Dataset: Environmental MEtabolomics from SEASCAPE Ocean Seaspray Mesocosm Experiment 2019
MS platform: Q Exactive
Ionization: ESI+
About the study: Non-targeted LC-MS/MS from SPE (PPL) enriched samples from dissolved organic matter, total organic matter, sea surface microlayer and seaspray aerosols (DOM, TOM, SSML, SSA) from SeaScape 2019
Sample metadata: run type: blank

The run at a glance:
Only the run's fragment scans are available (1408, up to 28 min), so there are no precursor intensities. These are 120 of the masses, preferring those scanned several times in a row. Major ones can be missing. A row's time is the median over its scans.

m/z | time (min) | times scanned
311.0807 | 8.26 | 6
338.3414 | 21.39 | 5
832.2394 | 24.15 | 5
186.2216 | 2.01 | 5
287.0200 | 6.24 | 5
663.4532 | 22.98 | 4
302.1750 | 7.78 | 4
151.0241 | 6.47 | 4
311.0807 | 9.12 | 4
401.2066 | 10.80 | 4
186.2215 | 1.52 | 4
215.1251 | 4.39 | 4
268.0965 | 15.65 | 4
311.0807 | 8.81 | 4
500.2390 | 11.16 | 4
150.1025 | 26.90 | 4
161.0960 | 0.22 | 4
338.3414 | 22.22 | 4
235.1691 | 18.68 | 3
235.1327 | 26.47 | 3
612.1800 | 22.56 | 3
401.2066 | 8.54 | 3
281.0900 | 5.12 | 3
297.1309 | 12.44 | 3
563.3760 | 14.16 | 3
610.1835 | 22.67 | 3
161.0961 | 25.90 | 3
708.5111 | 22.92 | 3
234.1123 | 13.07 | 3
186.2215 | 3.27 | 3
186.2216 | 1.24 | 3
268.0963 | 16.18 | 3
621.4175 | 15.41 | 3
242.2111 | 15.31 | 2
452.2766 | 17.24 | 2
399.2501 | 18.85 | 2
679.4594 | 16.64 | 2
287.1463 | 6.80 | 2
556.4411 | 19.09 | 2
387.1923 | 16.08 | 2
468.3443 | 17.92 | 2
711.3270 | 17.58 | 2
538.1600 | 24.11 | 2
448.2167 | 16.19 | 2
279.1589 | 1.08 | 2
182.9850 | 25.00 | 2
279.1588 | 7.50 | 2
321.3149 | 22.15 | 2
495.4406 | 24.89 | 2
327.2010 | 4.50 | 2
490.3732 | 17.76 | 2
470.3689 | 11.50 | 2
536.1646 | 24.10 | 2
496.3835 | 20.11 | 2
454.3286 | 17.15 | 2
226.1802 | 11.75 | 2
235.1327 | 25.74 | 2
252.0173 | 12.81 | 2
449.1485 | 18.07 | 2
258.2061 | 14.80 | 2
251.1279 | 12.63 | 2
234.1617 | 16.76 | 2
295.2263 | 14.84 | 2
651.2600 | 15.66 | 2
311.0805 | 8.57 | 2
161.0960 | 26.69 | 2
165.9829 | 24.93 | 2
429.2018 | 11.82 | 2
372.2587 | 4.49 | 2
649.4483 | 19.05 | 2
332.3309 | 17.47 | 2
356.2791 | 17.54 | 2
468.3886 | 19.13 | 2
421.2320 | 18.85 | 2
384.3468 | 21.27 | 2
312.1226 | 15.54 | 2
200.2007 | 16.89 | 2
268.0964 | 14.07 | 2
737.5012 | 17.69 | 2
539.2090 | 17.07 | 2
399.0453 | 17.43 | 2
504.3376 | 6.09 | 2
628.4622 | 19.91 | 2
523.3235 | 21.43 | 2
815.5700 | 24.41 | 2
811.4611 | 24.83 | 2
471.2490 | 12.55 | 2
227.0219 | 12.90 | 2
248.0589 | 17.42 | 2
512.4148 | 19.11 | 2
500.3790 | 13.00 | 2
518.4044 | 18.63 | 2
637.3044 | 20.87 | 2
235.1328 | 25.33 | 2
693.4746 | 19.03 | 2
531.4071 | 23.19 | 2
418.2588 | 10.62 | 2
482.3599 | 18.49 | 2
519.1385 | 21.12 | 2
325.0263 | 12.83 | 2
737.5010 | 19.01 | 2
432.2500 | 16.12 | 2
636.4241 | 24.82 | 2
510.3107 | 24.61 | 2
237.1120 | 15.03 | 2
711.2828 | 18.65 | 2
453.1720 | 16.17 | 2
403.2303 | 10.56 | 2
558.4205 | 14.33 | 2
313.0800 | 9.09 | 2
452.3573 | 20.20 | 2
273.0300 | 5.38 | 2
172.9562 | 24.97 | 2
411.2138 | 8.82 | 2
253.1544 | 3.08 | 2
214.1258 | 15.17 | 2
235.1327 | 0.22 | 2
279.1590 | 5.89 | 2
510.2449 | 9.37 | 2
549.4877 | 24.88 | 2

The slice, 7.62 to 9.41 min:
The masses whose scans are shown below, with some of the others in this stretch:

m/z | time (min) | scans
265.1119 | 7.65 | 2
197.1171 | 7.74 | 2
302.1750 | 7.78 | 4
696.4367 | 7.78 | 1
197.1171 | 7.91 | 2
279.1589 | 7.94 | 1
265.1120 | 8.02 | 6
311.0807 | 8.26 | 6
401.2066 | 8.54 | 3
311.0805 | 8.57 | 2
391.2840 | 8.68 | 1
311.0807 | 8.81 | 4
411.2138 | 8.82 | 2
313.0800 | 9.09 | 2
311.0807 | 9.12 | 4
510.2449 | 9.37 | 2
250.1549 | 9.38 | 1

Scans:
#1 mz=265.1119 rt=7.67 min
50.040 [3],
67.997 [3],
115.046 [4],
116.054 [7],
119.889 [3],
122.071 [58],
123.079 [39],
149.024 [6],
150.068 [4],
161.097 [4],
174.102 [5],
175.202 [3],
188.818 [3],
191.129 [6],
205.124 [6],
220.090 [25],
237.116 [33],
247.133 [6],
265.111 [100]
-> Ion formula C12H17N4OS+; adduct and structure open. Confidence 0.93.
Annotated peaks: 265.111: C12H17N4OS+ (precursor); 237.116: C11H17N4S+ (CO lost); 220.090: C11H14N3S+ (CH3NO lost); 191.129: C10H15N4+ (C2H2OS lost); 174.102: C10H12N3+ (C2H5NOS lost); 123.079: C6H9N3+•; 122.071: C6H8N3+; 116.054: C5H10NS+

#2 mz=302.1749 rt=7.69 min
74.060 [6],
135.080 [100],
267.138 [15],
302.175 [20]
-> Ion formula C18H24NO3+; adduct and structure open. Confidence 1.00.
Annotated peaks: 302.175: C18H24NO3+ (precursor); 267.138: C18H19O2+ (H2O + NH3 lost); 135.080: C9H11O+; 74.060: C3H8NO+

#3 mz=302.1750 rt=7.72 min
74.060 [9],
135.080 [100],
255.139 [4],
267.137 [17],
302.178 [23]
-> Ion formula C18H24NO3+; adduct and structure open. Confidence 1.00. Class: Benzene and substituted derivatives.
Annotated peaks: 302.178: C18H24NO3+ (precursor); 267.137: C18H19O2+ (H2O + NH3 lost); 255.139: C17H19O2+ (CH5NO lost); 135.080: C9H11O+; 74.060: C3H8NO+

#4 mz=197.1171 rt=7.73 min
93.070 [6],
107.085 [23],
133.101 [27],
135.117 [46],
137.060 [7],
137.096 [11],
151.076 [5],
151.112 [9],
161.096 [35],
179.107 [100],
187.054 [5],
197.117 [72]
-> [M+H]+, C11H16O3, O=C1C=C2C(C)(C)CC(O)CC2(C)O1, Loliolide [level 2]. Class: Benzofurans.
Annotated peaks: 197.117: C11H17O3+ (precursor); 179.107: C11H15O2+ (H2O lost); 161.096: C11H13O+ (2 H2O lost); 151.112: C10H15O+ (CH2O2 lost); 151.076: C9H11O2+ (C2H6O lost); 137.096: C9H13O+ (C2H4O2 lost); 137.060: C8H9O2+ (C3H8O lost); 135.117: C10H15+ (CH2O3 lost); 133.101: C10H13+ (CH2O2 + H2O lost); 107.085: C8H11+ (C3H6O3 lost); 93.070: C7H9+

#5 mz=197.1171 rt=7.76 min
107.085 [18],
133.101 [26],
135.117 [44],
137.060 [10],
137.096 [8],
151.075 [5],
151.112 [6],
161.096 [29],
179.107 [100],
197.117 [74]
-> C11H16O3, seen as [M+H]+. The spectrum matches Loliolide, CC1(C)CC(O)CC2(C)OC(=O)C=C12 (MSI level 2). Compound class: Benzofurans.
Annotated peaks: 197.117: C11H17O3+ (precursor); 179.107: C11H15O2+ (H2O lost); 161.096: C11H13O+ (2 H2O lost); 151.112: C10H15O+ (CH2O2 lost); 151.075: C9H11O2+ (C2H6O lost); 137.096: C9H13O+ (C2H4O2 lost); 137.060: C8H9O2+ (C3H8O lost); 135.117: C10H15+ (CH2O3 lost); 133.101: C10H13+ (CH2O2 + H2O lost); 107.085: C8H11+ (C3H6O3 lost)

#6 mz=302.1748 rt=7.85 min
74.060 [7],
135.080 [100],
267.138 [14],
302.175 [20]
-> Ion formula C18H24NO3+; adduct and structure open. Confidence 1.00. Class: Benzene and substituted derivatives.
Annotated peaks: 302.175: C18H24NO3+ (precursor); 267.138: C18H19O2+ (H2O + NH3 lost); 135.080: C9H11O+; 74.060: C3H8NO+

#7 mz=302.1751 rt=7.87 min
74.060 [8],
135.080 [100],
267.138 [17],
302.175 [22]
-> Ion formula C18H24NO3+; adduct and structure open. Confidence 1.00. Class: Benzene and substituted derivatives.
Annotated peaks: 302.175: C18H24NO3+ (precursor); 267.138: C18H19O2+ (H2O + NH3 lost); 135.080: C9H11O+; 74.060: C3H8NO+

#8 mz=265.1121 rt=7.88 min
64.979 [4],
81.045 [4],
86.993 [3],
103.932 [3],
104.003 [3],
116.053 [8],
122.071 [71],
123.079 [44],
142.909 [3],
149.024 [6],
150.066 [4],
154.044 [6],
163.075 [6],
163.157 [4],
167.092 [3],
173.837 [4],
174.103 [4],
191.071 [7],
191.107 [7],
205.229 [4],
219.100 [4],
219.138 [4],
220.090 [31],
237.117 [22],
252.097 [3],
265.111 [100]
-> Ion formula C12H17N4OS+; adduct and structure open. Confidence 0.93.
Annotated peaks: 265.111: C12H17N4OS+ (precursor); 237.117: C11H17N4S+ (CO lost); 220.090: C11H14N3S+ (CH3NO lost); 174.103: C10H12N3+ (C2H5NOS lost); 167.092: C7H11N4O+ (C5H6S lost); 154.044: C6H8N3S+; 150.066: C7H8N3O+; 123.079: C6H9N3+•; 122.071: C6H8N3+; 116.053: C5H10NS+; 81.045: C4H5N2+

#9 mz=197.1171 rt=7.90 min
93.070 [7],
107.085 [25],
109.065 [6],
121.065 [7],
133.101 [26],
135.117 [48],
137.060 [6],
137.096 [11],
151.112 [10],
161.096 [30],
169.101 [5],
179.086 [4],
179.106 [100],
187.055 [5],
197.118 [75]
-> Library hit: Loliolide; C11H16O3; [M+H]+; CC1(C)CC(O)CC2(C)OC(=O)C=C12. (Organoheterocyclic compounds > Benzofurans).
Annotated peaks: 197.118: C11H17O3+ (precursor); 179.106: C11H15O2+ (H2O lost); 161.096: C11H13O+ (2 H2O lost); 151.112: C10H15O+ (CH2O2 lost); 137.096: C9H13O+ (C2H4O2 lost); 137.060: C8H9O2+ (C3H8O lost); 135.117: C10H15+ (CH2O3 lost); 133.101: C10H13+ (CH2O2 + H2O lost); 121.065: C8H9O+ (C3H8O2 lost); 109.065: C7H9O+ (C4H8O2 lost); 107.085: C8H11+ (C3H6O3 lost); 93.070: C7H9+

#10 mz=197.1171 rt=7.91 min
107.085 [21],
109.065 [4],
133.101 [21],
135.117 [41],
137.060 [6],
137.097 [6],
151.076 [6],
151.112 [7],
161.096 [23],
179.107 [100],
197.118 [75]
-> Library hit: Loliolide; C11H16O3; [M+H]+; CC1(C)CC(O)CC2(C)OC(=O)C=C12. Compound class: Benzofurans.
Annotated peaks: 197.118: C11H17O3+ (precursor); 179.107: C11H15O2+ (H2O lost); 161.096: C11H13O+ (2 H2O lost); 151.112: C10H15O+ (CH2O2 lost); 137.060: C8H9O2+ (C3H8O lost); 135.117: C10H15+ (CH2O3 lost); 133.101: C10H13+ (CH2O2 + H2O lost); 109.065: C7H9O+ (C4H8O2 lost); 107.085: C8H11+ (C3H6O3 lost)

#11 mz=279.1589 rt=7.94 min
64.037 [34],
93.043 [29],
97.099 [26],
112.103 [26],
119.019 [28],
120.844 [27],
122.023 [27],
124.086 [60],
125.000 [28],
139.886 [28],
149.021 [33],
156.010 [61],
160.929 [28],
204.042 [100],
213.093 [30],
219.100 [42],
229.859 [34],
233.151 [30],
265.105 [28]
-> Ion C16H23O4+, likely [M+H]+ of C16H22O4; structure open.

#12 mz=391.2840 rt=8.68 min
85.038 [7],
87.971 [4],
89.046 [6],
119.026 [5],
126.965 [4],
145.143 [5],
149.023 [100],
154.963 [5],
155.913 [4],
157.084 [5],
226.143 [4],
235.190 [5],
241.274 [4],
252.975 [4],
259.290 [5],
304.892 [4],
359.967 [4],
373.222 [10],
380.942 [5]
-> Ion C24H39O4+, likely [M+H]+ of C24H38O4; structure open. Confidence 0.84. Class: Benzene and substituted derivatives.
Annotated peaks: 235.190: C12H27O4+; 149.023: C8H5O3+
Candidates for C24H38O4 [M+H]+, with the chance of each: Dioctyl Phthalate, CCCCCCCCOC(=O)c1ccccc1C(=O)OCCCCCCCC 6%; Diisooctyl phthalate, CC(C)CCCCCOC(=O)c1ccccc1C(=O)OCCCCCC(C)C 6%; Di-n-2-propylpentylphthalate, CCCC(CCC)COC(=O)c1ccccc1C(=O)OCC(CCC)CCC 5%; something else 83%

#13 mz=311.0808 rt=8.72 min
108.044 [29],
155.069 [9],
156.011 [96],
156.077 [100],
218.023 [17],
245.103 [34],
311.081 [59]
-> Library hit: Sulfadimethoxine; C12H14N4O4S; [M+H]+; COc1cc(NS(=O)(=O)c2ccc(N)cc2)nc(OC)n1. (Benzenoids > Benzene and substituted derivatives).
Annotated peaks: 311.081: C12H15N4O4S+ (precursor); 245.103: C12H13N4O2+ (H2O2S lost); 218.023: C6H8N3O4S+ (C6H7N lost); 156.077: C6H10N3O2+; 156.011: C6H6NO2S+; 108.044: C6H6NO+

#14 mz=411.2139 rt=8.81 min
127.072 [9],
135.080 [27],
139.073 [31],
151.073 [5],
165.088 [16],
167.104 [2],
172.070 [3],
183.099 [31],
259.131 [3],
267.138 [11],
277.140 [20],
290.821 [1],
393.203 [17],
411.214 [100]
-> Ion C21H27N6O3+, likely [M+H]+ of C21H26N6O3; structure open. Confidence 0.92. Class: Benzene and substituted derivatives.
Annotated peaks: 411.214: C21H27N6O3+ (precursor); 393.203: C21H25N6O2+ (H2O lost); 277.140: C12H17N6O2+; 183.099: C6H11N6O+; 167.104: C6H11N6+; 165.088: C6H9N6+; 135.080: C9H11O+
Candidates for C21H26N6O3 [M+H]+, with the chance of each: CC(C)(c1ccc(O)cc1)c1ccc(OCC(O)CNc2nc(N)nc(N)n2)cc1 (in silico) 21%; something else 79%

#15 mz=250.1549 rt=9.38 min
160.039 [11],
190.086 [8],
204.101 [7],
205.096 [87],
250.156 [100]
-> Tentative composition C13H20N3O2+. Confidence 0.64.
Annotated peaks: 250.156: C13H20N3O2+ (precursor); 205.096: C11H13N2O2+ (C2H7N lost); 204.101: C12H14NO2+ (CH6N2 lost); 190.086: C11H12NO2+ (C2H8N2 lost)

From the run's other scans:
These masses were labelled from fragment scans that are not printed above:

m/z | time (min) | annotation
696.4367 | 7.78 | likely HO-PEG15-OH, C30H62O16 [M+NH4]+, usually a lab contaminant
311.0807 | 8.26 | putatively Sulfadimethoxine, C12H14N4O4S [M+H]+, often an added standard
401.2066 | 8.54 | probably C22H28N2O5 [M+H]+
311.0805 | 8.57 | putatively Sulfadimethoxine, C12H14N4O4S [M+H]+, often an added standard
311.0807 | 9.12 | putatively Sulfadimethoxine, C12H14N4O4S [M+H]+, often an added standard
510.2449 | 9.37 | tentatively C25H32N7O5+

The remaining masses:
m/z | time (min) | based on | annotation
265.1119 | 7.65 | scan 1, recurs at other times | C12H17N4OS+ (perhaps background, or a peak's tail)
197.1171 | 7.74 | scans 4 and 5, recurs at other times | putatively Loliolide, C11H16O3 [M+H]+ (perhaps background, or a peak's tail)
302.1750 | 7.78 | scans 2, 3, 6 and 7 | C18H24NO3+
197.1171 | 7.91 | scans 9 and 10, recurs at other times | putatively Loliolide, C11H16O3 [M+H]+ (perhaps background, or a peak's tail)
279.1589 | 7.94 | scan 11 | probably C16H22O4 [M+H]+
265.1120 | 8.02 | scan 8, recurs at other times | C12H17N4OS+ (perhaps background, or a peak's tail)
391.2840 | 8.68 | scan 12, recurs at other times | probably C24H38O4 [M+H]+ (perhaps background, or a peak's tail)
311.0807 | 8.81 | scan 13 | putatively Sulfadimethoxine, C12H14N4O4S [M+H]+, often an added standard
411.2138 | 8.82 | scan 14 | probably C21H26N6O3 [M+H]+
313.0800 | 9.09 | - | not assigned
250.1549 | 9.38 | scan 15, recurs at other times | tentatively C13H20N3O2+ (perhaps background, or a peak's tail)